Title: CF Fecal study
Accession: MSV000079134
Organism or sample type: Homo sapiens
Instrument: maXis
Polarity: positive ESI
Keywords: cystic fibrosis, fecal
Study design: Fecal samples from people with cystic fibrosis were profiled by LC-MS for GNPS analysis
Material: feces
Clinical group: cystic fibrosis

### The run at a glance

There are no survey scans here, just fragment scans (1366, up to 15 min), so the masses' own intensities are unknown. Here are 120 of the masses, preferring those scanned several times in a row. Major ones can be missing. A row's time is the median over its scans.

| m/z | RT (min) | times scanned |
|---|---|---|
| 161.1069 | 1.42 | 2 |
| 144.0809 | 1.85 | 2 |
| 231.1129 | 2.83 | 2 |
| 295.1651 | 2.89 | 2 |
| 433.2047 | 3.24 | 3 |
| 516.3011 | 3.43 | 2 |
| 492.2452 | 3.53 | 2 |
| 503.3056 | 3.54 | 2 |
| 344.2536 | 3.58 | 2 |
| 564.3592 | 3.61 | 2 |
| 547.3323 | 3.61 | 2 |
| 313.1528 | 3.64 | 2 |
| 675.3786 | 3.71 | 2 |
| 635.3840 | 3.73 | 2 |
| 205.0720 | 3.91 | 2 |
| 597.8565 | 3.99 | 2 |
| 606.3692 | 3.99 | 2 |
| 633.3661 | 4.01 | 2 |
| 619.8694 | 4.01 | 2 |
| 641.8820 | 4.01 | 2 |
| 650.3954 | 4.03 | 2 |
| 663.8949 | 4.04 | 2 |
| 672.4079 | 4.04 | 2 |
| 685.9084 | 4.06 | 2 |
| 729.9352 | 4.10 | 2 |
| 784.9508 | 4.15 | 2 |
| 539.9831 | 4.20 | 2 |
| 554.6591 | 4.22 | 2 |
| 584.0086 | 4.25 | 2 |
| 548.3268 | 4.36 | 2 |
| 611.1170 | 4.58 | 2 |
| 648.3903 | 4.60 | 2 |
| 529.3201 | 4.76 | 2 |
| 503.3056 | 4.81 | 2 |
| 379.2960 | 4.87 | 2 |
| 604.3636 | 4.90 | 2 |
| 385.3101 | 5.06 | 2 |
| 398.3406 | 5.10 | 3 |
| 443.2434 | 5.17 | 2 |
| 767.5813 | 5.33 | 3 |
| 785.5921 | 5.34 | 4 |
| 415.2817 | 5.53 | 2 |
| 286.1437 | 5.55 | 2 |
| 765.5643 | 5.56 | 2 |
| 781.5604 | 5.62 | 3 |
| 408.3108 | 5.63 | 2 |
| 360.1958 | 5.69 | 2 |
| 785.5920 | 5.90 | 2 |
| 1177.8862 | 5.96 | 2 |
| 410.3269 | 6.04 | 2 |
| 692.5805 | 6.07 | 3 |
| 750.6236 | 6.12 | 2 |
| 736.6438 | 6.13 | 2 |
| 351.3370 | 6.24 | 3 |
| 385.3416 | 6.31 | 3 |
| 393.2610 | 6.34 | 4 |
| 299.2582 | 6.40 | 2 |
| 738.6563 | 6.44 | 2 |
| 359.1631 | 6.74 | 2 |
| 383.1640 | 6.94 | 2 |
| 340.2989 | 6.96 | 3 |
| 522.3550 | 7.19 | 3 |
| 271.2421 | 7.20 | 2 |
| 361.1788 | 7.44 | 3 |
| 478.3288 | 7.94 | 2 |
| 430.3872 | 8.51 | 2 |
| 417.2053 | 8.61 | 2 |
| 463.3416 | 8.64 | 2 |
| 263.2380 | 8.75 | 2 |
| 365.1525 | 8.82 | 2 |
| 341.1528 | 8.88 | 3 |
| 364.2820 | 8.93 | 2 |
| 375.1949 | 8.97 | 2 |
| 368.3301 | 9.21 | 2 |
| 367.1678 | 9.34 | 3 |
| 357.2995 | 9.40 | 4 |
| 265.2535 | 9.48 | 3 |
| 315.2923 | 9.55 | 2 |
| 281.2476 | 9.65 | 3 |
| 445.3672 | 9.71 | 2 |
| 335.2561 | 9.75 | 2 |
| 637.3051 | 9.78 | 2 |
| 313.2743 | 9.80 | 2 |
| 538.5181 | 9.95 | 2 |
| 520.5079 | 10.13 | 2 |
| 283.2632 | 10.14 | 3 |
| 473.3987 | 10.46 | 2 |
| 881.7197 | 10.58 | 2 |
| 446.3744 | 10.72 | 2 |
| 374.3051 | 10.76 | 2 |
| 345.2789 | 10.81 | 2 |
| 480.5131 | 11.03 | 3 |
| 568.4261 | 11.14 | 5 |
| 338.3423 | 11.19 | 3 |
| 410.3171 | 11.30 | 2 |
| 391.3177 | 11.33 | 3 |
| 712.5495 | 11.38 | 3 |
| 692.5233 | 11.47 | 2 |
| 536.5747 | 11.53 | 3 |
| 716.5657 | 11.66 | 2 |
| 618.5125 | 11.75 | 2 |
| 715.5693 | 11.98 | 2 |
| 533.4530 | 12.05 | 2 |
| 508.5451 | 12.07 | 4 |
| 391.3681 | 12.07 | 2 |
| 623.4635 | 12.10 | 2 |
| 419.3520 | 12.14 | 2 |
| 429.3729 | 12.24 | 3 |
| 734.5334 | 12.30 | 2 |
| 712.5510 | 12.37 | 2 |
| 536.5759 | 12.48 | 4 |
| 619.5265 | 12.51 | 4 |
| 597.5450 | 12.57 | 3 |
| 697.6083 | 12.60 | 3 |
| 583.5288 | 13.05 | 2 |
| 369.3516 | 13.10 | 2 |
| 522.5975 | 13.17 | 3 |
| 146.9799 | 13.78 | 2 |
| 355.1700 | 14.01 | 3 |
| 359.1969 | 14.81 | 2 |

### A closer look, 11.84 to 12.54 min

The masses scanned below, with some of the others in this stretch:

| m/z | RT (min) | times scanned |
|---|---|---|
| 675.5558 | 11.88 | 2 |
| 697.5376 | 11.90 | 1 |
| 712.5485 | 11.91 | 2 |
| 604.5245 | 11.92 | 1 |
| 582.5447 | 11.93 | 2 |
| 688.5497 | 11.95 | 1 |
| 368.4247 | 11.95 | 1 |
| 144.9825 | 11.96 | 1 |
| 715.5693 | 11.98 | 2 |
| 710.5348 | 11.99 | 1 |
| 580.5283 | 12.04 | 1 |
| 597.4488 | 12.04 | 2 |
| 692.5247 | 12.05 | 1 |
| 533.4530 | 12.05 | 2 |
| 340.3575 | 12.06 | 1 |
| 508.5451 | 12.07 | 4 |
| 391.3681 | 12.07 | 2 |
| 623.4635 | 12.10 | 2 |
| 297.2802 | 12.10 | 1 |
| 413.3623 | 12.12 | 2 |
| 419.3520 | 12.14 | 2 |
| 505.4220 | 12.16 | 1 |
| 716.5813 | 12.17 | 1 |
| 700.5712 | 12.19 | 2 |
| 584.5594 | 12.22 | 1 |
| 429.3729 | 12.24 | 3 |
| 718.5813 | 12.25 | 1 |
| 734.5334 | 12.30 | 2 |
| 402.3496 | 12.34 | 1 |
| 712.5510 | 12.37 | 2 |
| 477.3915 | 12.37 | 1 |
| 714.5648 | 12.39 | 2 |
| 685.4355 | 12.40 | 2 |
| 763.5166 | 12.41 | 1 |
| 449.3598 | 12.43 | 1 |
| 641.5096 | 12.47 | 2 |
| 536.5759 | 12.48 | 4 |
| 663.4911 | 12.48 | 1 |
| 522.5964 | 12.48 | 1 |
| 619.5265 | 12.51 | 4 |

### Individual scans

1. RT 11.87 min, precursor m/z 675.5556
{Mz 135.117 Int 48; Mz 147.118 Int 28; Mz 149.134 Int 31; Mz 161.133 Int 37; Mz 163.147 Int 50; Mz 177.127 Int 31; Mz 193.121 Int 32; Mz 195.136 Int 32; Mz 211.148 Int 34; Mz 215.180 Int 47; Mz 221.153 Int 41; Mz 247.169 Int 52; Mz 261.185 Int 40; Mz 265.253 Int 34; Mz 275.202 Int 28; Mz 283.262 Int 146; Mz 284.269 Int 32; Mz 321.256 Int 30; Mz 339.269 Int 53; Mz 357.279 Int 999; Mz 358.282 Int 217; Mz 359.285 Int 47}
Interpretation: Ion formula C42H75O6+; adduct and structure open. (p = 0.90). Class: Steroids and steroid derivatives.
Peak assignments:
357.279 C24H37O2+
339.269 C24H35O+
283.262 C18H35O2+
247.169 C16H23O2+
221.153 C14H21O2+
215.180 C16H23+
135.117 C10H15+

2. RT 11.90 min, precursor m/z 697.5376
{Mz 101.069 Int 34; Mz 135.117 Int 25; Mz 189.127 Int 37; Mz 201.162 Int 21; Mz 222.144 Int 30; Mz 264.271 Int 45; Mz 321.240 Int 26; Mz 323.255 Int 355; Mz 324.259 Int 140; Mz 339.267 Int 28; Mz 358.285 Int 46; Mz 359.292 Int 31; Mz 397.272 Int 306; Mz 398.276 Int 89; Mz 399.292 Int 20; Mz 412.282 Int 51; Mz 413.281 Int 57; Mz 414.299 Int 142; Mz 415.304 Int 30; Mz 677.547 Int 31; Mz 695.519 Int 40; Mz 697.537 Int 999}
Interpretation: Ion formula probably C42H74NaO6+. (p = 0.54).
Possible structures for C42H74O6 [M+Na]+ (probability):
CCCCCCC(O)CCCCCCCCCCC(=O)OC1CCC2(C)C(CCC3C2CC(O)C2(C)C(C(C)CCC(=O)O)CCC32)C1 (in silico), p=11%
something else, p=89%
Peak assignments:
697.537 precursor
397.272 C24H38NaO3+
359.292 C22H40NaO2+
323.255 C18H36NaO3+
189.127 C13H17O+
135.117 C10H15+

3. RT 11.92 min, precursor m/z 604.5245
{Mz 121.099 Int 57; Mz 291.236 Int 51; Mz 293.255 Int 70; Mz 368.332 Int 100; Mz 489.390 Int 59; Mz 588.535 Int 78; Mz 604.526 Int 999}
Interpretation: Ion formula C36H71NNaO4+; adduct and structure open. This ion alone may not settle the call.

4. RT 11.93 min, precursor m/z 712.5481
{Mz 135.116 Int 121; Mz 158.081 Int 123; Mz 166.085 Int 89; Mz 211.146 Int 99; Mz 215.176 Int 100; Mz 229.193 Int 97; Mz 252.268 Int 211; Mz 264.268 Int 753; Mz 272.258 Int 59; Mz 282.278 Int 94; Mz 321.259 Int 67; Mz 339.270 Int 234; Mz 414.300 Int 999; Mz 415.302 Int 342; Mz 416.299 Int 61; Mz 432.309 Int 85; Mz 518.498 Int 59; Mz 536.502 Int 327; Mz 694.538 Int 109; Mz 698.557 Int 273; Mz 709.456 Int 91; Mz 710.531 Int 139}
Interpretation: Ion formula probably C44H74NO6+. (p = 0.69).
Possible structures for C44H73NO6 [M+H]+ (probability):
CCCCCC=CCC=CCCCCCCCC(=O)OC1CCC2(C)C(CCC3C2CC(O)C2(C)C(C(C)CCC(=O)NCC(=O)O)CCC32)C1, p=40%
something else, p=60%
Peak assignments:
694.538 C44H72NO5+ loss of H2O
536.502 C34H66NO3+
432.309 C26H42NO4+
416.299 C22H42NO6+
414.300 C26H40NO3+
339.270 C24H35O+
321.259 C24H33+
282.278 C18H36NO+
272.258 C16H34NO2+
264.268 C18H34N+
252.268 C17H34N+
229.193 C17H25+
158.081 C7H12NO3+
135.116 C10H15+

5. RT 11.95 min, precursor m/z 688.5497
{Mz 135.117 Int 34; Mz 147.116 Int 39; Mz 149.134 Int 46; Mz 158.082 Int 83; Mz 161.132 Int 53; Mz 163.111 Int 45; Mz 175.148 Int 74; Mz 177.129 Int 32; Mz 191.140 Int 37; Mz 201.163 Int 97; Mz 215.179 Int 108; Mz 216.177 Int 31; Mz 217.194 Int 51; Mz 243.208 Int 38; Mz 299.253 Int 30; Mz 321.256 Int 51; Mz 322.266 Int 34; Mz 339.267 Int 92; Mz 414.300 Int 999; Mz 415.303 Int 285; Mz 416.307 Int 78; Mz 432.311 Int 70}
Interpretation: [M+H]+ of C42H73NO6; a weak lead is CCCCCCCCCCCCCCCC(=O)OC1CCC2(C)C(CCC3C2CC(O)C2(C)C(C(C)CCC(=O)NCC(=O)O)CCC32)C1 or something close to it. (p = 0.52). Class: Steroids and steroid derivatives.
Possible structures for C42H73NO6 [M+H]+ (probability):
CCCCCCCCCCCCCCCC(=O)OC1CCC2(C)C(CCC3C2CC(O)C2(C)C(C(C)CCC(=O)NCC(=O)O)CCC32)C1, p=20%
CCCCCCCCCCCCCCCC(=O)OC1CC2C(CCC3CC(O)CCC32C)C2CCC(C(C)CCC(=O)NCC(=O)O)C12C (in silico), p=7%
CCCCCCCCCCCCCCCC(=O)OC1CC2CC(O)CCC2(C)C2CCC3(C)C(C(C)CCC(=O)NCC(=O)O)CCC3C12 (in silico), p=3%
something else, p=70%
Peak assignments:
432.311 C26H42NO4+
414.300 C26H40NO3+
339.267 C24H35O+
321.256 C24H33+
217.194 C16H25+
215.179 C16H23+
201.163 C15H21+
175.148 C13H19+
163.111 C11H15O+
161.132 C12H17+
158.082 C7H12NO3+

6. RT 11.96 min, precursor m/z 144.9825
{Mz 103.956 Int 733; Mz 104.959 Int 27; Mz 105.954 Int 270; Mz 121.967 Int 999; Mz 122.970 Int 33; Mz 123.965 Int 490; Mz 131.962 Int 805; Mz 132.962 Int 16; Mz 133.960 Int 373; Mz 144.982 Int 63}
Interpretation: Likely inorganic or metal-containing ion. (p = 0.80)

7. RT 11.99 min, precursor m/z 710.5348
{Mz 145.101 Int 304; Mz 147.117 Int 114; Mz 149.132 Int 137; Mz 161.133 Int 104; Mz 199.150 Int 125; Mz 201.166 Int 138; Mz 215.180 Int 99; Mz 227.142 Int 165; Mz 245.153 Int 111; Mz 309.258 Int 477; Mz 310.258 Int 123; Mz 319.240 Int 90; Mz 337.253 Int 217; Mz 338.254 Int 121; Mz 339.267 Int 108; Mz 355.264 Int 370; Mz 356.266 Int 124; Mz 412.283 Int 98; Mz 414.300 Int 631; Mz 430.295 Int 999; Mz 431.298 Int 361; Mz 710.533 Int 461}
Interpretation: Elutes with scan 5, and together they fit one molecule, C42H73NO6, as [M+H]+ there and [M+Na]+ here. Without that clue: Likely formula C44H71NO6 ([M+H]+, ion C44H72NO6+). (p = 0.91). Class: Steroids and steroid derivatives.
Possible structures for C44H71NO6 [M+H]+ (probability):
CCCCCC=CCC=CCCCCCCCC(=O)OC1CCC2(C)C(CCC3C2CC(=O)C2(C)C(C(C)CCC(=O)NCC(=O)O)CCC32)C1 (in silico), p=16%
something else, p=84%
Peak assignments:
710.533 precursor
430.295 C26H40NO4+
414.300 C26H40NO3+
412.283 C26H38NO3+
355.264 C24H35O2+
339.267 C24H35O+
338.254 C16H36NO6+
337.253 C24H33O+
319.240 C24H31+
309.258 C23H33+
245.153 C16H21O2+
227.142 C16H19O+
215.180 C16H23+
149.132 C11H17+
147.117 C11H15+
145.101 C11H13+

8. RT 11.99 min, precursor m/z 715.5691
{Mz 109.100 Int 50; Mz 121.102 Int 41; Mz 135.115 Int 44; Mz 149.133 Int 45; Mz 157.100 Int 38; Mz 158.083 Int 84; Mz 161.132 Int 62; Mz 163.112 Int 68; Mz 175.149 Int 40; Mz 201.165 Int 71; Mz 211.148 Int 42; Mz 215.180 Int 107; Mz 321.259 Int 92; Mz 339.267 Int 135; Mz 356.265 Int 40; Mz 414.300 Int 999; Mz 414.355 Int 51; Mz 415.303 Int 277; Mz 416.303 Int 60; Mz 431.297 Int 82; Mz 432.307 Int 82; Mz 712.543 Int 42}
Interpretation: Likely formula C44H75NO6 ([M+H]+, ion C44H76NO6+). (p = 0.85) Class: Steroids and steroid derivatives. What was isolated is the M+1 isotope of that ion.

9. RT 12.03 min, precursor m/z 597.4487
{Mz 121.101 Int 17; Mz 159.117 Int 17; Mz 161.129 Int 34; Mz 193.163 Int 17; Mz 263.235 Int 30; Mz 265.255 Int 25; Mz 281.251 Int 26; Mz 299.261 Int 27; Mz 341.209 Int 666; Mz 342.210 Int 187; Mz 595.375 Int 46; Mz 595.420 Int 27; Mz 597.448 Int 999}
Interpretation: Ion formula probably C36H62NaO5+. (p = 0.56).
Peak assignments:
597.448 precursor
341.209 C20H30NaO3+
263.235 C16H32NaO+

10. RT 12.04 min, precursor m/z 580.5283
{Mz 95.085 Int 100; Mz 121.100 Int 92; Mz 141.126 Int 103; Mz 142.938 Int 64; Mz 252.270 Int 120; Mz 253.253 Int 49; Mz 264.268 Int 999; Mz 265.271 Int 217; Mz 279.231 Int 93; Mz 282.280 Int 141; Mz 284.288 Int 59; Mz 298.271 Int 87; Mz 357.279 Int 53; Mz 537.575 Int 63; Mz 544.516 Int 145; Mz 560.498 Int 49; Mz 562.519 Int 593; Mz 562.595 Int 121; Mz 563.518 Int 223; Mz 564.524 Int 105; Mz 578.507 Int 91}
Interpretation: Likely formula C36H69NO4 ([M+H]+, ion C36H70NO4+). (p = 0.96). Class: Sphingolipids.
Peak assignments:
562.519 C36H68NO3+ loss of H2O
282.280 C18H36NO+
279.231 C18H31O2+
264.268 C18H34N+
253.253 C17H33O+
121.100 C9H13+
95.085 C7H11+

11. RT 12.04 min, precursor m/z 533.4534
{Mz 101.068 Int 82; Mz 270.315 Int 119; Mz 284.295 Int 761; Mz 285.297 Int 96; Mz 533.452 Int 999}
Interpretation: Ion formula C32H62NaO4+; adduct and structure open. This ion alone may not settle the call.

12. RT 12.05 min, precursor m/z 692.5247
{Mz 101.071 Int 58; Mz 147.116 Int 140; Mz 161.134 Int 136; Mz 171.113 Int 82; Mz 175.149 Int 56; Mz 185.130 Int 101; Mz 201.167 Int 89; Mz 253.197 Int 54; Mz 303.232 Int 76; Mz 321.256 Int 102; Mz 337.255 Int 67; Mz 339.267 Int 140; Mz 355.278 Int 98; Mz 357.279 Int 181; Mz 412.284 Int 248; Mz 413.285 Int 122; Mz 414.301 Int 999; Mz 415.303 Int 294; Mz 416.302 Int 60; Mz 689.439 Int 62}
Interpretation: Ion formula probably C44H70NO5+. This ion alone may not settle the call. (p = 0.78).
Peak assignments:
414.301 C26H40NO3+
412.284 C26H38NO3+
357.279 C24H37O2+
339.267 C24H35O+
321.256 C24H33+
303.232 C20H31O2+
147.116 C11H15+

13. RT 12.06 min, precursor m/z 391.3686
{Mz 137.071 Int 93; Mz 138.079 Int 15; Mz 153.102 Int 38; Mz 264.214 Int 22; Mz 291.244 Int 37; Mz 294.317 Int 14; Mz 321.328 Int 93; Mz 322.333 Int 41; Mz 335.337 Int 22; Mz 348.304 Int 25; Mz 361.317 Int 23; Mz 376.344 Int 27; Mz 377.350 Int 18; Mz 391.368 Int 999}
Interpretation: Candidate ion formulas, none certain: C25H47N2O+ 0.85. Top candidate: [M+H]+ of C25H46N2O. Under C25H47N2O+: fragments: 377.350 C24H45N2O+, 321.328 C21H41N2+, 294.317 C20H40N+, 291.244 C18H31N2O+, 153.102 C8H13N2O+, 137.071 C7H9N2O+. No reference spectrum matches.

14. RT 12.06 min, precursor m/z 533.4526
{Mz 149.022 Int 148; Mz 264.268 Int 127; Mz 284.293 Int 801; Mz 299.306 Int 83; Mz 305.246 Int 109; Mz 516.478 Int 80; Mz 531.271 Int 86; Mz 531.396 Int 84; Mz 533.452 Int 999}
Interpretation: Ion formula probably C32H62NaO4+. This ion alone may not settle the call.

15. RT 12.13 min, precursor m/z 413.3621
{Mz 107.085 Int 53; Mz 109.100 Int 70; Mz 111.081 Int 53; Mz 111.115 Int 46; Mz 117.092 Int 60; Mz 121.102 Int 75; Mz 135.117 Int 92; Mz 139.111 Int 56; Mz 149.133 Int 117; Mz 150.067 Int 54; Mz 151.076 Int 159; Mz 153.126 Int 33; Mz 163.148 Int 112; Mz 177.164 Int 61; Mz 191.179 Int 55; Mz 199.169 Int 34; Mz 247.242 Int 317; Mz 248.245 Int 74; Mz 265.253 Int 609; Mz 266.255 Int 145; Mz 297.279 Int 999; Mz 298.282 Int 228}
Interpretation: Likely formula C25H48O4 ([M+H]+, ion C25H49O4+). (p = 0.91). Class: Fatty Acyls.
Possible structures for C25H48O4 [M+H]+ (probability):
CCCCCCC(CCCCCCCCCCC(=O)OC)OC(=O)CCCCC (in silico), p=5%
CCCCCCCCCC(CCCCCCCC(=O)OC)OC(=O)CCCCC (in silico), p=5%
CCCCCCCCCCC(CCCCCCC(=O)OC)OC(=O)CCCCC (in silico), p=3%
something else, p=87%
Peak assignments:
297.279 C19H37O2+
265.253 C18H33O+
191.179 C14H23+
177.164 C13H21+
163.148 C12H19+
151.076 C9H11O2+
149.133 C11H17+
139.111 C9H15O+
135.117 C10H15+
121.102 C9H13+
111.081 C7H11O+
107.085 C8H11+

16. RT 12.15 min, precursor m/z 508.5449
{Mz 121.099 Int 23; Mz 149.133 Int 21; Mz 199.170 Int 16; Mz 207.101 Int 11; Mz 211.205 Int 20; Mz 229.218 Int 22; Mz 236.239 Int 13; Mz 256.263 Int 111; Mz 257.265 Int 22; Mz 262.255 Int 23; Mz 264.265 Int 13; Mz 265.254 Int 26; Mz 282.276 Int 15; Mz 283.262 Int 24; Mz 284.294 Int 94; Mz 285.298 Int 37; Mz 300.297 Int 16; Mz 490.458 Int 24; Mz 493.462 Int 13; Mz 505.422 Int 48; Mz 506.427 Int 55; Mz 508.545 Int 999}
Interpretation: Ion formula probably C34H70NO+.

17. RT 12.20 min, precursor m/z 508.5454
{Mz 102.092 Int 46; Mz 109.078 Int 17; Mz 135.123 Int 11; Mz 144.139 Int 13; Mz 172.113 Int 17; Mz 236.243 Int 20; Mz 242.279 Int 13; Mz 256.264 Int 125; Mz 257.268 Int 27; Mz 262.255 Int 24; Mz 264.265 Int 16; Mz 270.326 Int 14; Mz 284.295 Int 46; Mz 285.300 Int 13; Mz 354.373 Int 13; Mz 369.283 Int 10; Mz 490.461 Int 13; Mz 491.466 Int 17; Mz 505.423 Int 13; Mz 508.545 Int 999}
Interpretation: [M+H]+ of C34H69NO; a weak lead is N-octadecylhexadecanamide, CCCCCCCCCCCCCCCCCCNC(=O)CCCCCCCCCCCCCCC or something close to it. (p = 0.52).
Possible structures for C34H69NO [M+H]+ (probability):
N-octadecylhexadecanamide, CCCCCCCCCCCCCCCCCCNC(=O)CCCCCCCCCCCCCCC, p=39%
N-hexadecyloctadecanamide, CCCCCCCCCCCCCCCCCC(=O)NCCCCCCCCCCCCCCCC, p=20%
something else, p=41%
Peak assignments:
508.545 precursor
354.373 C23H48NO+
284.295 C18H38NO+
256.264 C16H34NO+
102.092 C5H12NO+

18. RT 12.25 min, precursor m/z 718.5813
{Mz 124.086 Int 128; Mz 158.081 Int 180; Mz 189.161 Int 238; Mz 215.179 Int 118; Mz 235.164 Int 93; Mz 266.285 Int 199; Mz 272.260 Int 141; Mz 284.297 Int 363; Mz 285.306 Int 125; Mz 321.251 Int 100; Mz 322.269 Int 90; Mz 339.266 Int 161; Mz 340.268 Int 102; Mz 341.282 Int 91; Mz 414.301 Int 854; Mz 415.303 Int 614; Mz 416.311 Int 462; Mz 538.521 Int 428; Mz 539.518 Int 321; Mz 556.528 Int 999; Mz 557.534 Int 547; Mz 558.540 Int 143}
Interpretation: Likely formula C40H79NO9 ([M+H]+, ion C40H80NO9+). (p = 0.94). Class: Sphingolipids.
Peak assignments:
556.528 C34H70NO4+
539.518 C38H67O+
538.521 C34H68NO3+
415.303 C23H43O6+
341.282 C24H37O+
339.266 C24H35O+
266.285 C18H36N+
215.179 C16H23+
158.081 C7H12NO3+

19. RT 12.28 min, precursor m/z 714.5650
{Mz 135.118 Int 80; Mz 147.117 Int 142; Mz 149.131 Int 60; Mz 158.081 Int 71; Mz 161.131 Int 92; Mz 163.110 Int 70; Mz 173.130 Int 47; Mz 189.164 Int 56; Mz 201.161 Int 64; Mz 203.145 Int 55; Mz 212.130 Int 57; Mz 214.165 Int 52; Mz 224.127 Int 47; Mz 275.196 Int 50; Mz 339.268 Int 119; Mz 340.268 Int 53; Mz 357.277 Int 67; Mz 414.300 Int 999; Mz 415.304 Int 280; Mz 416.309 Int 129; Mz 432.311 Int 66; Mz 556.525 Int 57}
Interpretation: Likely formula C44H75NO6 ([M+H]+, ion C44H76NO6+). (p = 0.90). Class: Steroids and steroid derivatives.
Possible structures for C44H75NO6 [M+H]+ (probability):
CCCCCCCCC=CCCCCCCCC(=O)OC1CCC2(C)C(CCC3C2CC(O)C2(C)C(C(C)CCC(=O)NCC(=O)O)CCC32)C1 (in silico), p=10%
CCCCCCCCC=CCCCCCCCC(=O)OC1CC2C(CCC3CC(O)CCC32C)C2CCC(C(C)CCC(=O)NCC(=O)O)C12C (in silico), p=3%
something else, p=87%
Peak assignments:
432.311 C26H42NO4+
414.300 C26H40NO3+
357.277 C24H37O2+
339.268 C24H35O+
224.127 C12H18NO3+
189.164 C14H21+
158.081 C7H12NO3+
147.117 C11H15+

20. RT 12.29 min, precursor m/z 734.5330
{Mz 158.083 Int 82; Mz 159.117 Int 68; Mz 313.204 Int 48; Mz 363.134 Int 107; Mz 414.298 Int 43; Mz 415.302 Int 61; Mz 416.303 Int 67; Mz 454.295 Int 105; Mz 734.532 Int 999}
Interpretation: Ion formula probably C44H73NNaO6+. (p = 0.57).
Possible structures for C44H73NO6 [M+Na]+ (probability):
CCCCCC=CCC=CCCCCCCCC(=O)OC1CCC2(C)C(CCC3C2CC(O)C2(C)C(C(C)CCC(=O)NCC(=O)O)CCC32)C1, p=38%
something else, p=62%
Peak assignments:
734.532 precursor
454.295 C28H40NO4+
416.303 C22H42NO6+
415.302 C21H44NaO6+
313.204 C20H27NO2+•
159.117 C12H15+

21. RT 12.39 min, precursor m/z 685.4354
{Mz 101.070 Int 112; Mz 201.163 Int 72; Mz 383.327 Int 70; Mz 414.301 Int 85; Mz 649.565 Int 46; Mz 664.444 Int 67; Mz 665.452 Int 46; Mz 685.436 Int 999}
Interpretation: Ion formula probably C42H63NaO4P+. This ion alone may not settle the call.

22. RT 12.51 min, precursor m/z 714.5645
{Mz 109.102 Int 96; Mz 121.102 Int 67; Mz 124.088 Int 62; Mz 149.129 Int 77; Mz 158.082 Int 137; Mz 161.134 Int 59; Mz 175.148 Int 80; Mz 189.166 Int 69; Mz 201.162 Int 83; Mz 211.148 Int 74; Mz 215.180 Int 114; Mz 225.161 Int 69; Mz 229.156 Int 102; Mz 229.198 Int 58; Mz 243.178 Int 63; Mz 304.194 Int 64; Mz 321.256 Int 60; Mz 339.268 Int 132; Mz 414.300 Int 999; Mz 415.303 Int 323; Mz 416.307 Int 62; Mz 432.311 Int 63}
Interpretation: Likely formula C44H75NO6 ([M+H]+, ion C44H76NO6+). (p = 0.89). Class: Steroids and steroid derivatives.
Possible structures for C44H75NO6 [M+H]+ (probability):
CCCCCCCCC=CCCCCCCCC(=O)OC1CCC2(C)C(CCC3C2CC(O)C2(C)C(C(C)CCC(=O)NCC(=O)O)CCC32)C1 (in silico), p=14%
something else, p=86%
Peak assignments:
432.311 C26H42NO4+
414.300 C26H40NO3+
339.268 C24H35O+
321.256 C24H33+
215.180 C16H23+
211.148 C16H19+
175.148 C13H19+
158.082 C7H12NO3+
121.102 C9H13+

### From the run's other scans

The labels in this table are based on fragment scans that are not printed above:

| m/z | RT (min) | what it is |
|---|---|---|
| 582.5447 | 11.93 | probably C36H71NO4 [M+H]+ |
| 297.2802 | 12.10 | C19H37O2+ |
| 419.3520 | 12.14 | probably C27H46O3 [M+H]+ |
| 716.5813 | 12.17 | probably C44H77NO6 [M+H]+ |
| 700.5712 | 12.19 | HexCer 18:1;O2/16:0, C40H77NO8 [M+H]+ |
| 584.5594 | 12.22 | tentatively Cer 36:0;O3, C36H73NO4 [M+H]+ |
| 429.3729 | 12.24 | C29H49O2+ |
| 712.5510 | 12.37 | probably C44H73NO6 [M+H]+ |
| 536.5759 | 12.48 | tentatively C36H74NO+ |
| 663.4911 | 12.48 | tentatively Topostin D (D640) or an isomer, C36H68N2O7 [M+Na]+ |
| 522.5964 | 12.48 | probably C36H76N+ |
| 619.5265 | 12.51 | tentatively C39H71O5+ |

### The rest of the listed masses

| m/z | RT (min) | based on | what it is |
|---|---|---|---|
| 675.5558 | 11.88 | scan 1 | C42H75O6+ |
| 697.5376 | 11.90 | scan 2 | tentatively C42H74NaO6+ |
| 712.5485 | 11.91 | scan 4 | tentatively C44H74NO6+ |
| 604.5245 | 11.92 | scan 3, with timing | probably [M+Na]+ of the molecule that gives 582.5447 (C36H71NO4) |
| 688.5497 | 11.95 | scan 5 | tentatively CCCCCCCCCCCCCCCC(=O)OC1CCC2(C)C(CCC3C2CC(O)C2(C)C(C(C)CCC(=O)NCC(=O)O)CCC32)C1 or an isomer, C42H73NO6 [M+H]+ |
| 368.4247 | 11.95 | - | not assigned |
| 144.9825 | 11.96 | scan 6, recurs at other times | probably an inorganic or metal-containing ion (perhaps background, or a peak's tail) |
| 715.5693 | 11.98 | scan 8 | perhaps an isotope peak of C44H76NO6+ |
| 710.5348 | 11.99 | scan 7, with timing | probably C44H71NO6 [M+H]+, though it may just be [M+Na]+ of the molecule that gives 688.5497 (C42H73NO6) |
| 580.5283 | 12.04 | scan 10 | probably C36H69NO4 [M+H]+ |
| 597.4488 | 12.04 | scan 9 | tentatively C36H62NaO5+ |
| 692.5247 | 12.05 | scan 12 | tentatively C44H70NO5+ |
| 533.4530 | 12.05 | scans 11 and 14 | probably C32H62NaO4+ |
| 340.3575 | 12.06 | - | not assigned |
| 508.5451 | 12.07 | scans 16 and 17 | tentatively N-octadecylhexadecanamide or an isomer, C34H69NO [M+H]+ |
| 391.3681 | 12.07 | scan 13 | not assigned |
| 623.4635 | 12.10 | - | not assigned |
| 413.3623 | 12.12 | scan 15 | probably C25H48O4 [M+H]+ |
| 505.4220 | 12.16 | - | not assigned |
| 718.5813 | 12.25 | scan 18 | probably C40H79NO9 [M+H]+ |
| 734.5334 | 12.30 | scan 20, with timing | probably [M+Na]+ of the molecule that gives 712.5510 (C44H73NO6) |
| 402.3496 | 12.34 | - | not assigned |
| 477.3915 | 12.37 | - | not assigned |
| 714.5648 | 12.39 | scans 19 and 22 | probably C44H75NO6 [M+H]+ |
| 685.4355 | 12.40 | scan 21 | tentatively C42H63NaO4P+ |
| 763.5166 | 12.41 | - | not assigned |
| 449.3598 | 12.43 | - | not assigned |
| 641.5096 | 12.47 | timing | probably [M+H]+ of the molecule that gives 663.4911 (tentatively Topostin D (D640) or an isomer) |

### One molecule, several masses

- At 11.93 min, 2 masses probably come from one molecule, C36H71NO4: 582.5447 [M+H]+ and 604.5245 [M+Na]+.
- At 12.37 min, 2 masses probably come from one molecule, C44H73NO6: 712.5510 [M+H]+ and 734.5334 [M+Na]+.
- At 12.48 min, 2 masses probably come from one molecule, tentatively Topostin D (D640) or an isomer (C36H68N2O7): 663.4911 [M+Na]+ and 641.5096 [M+H]+.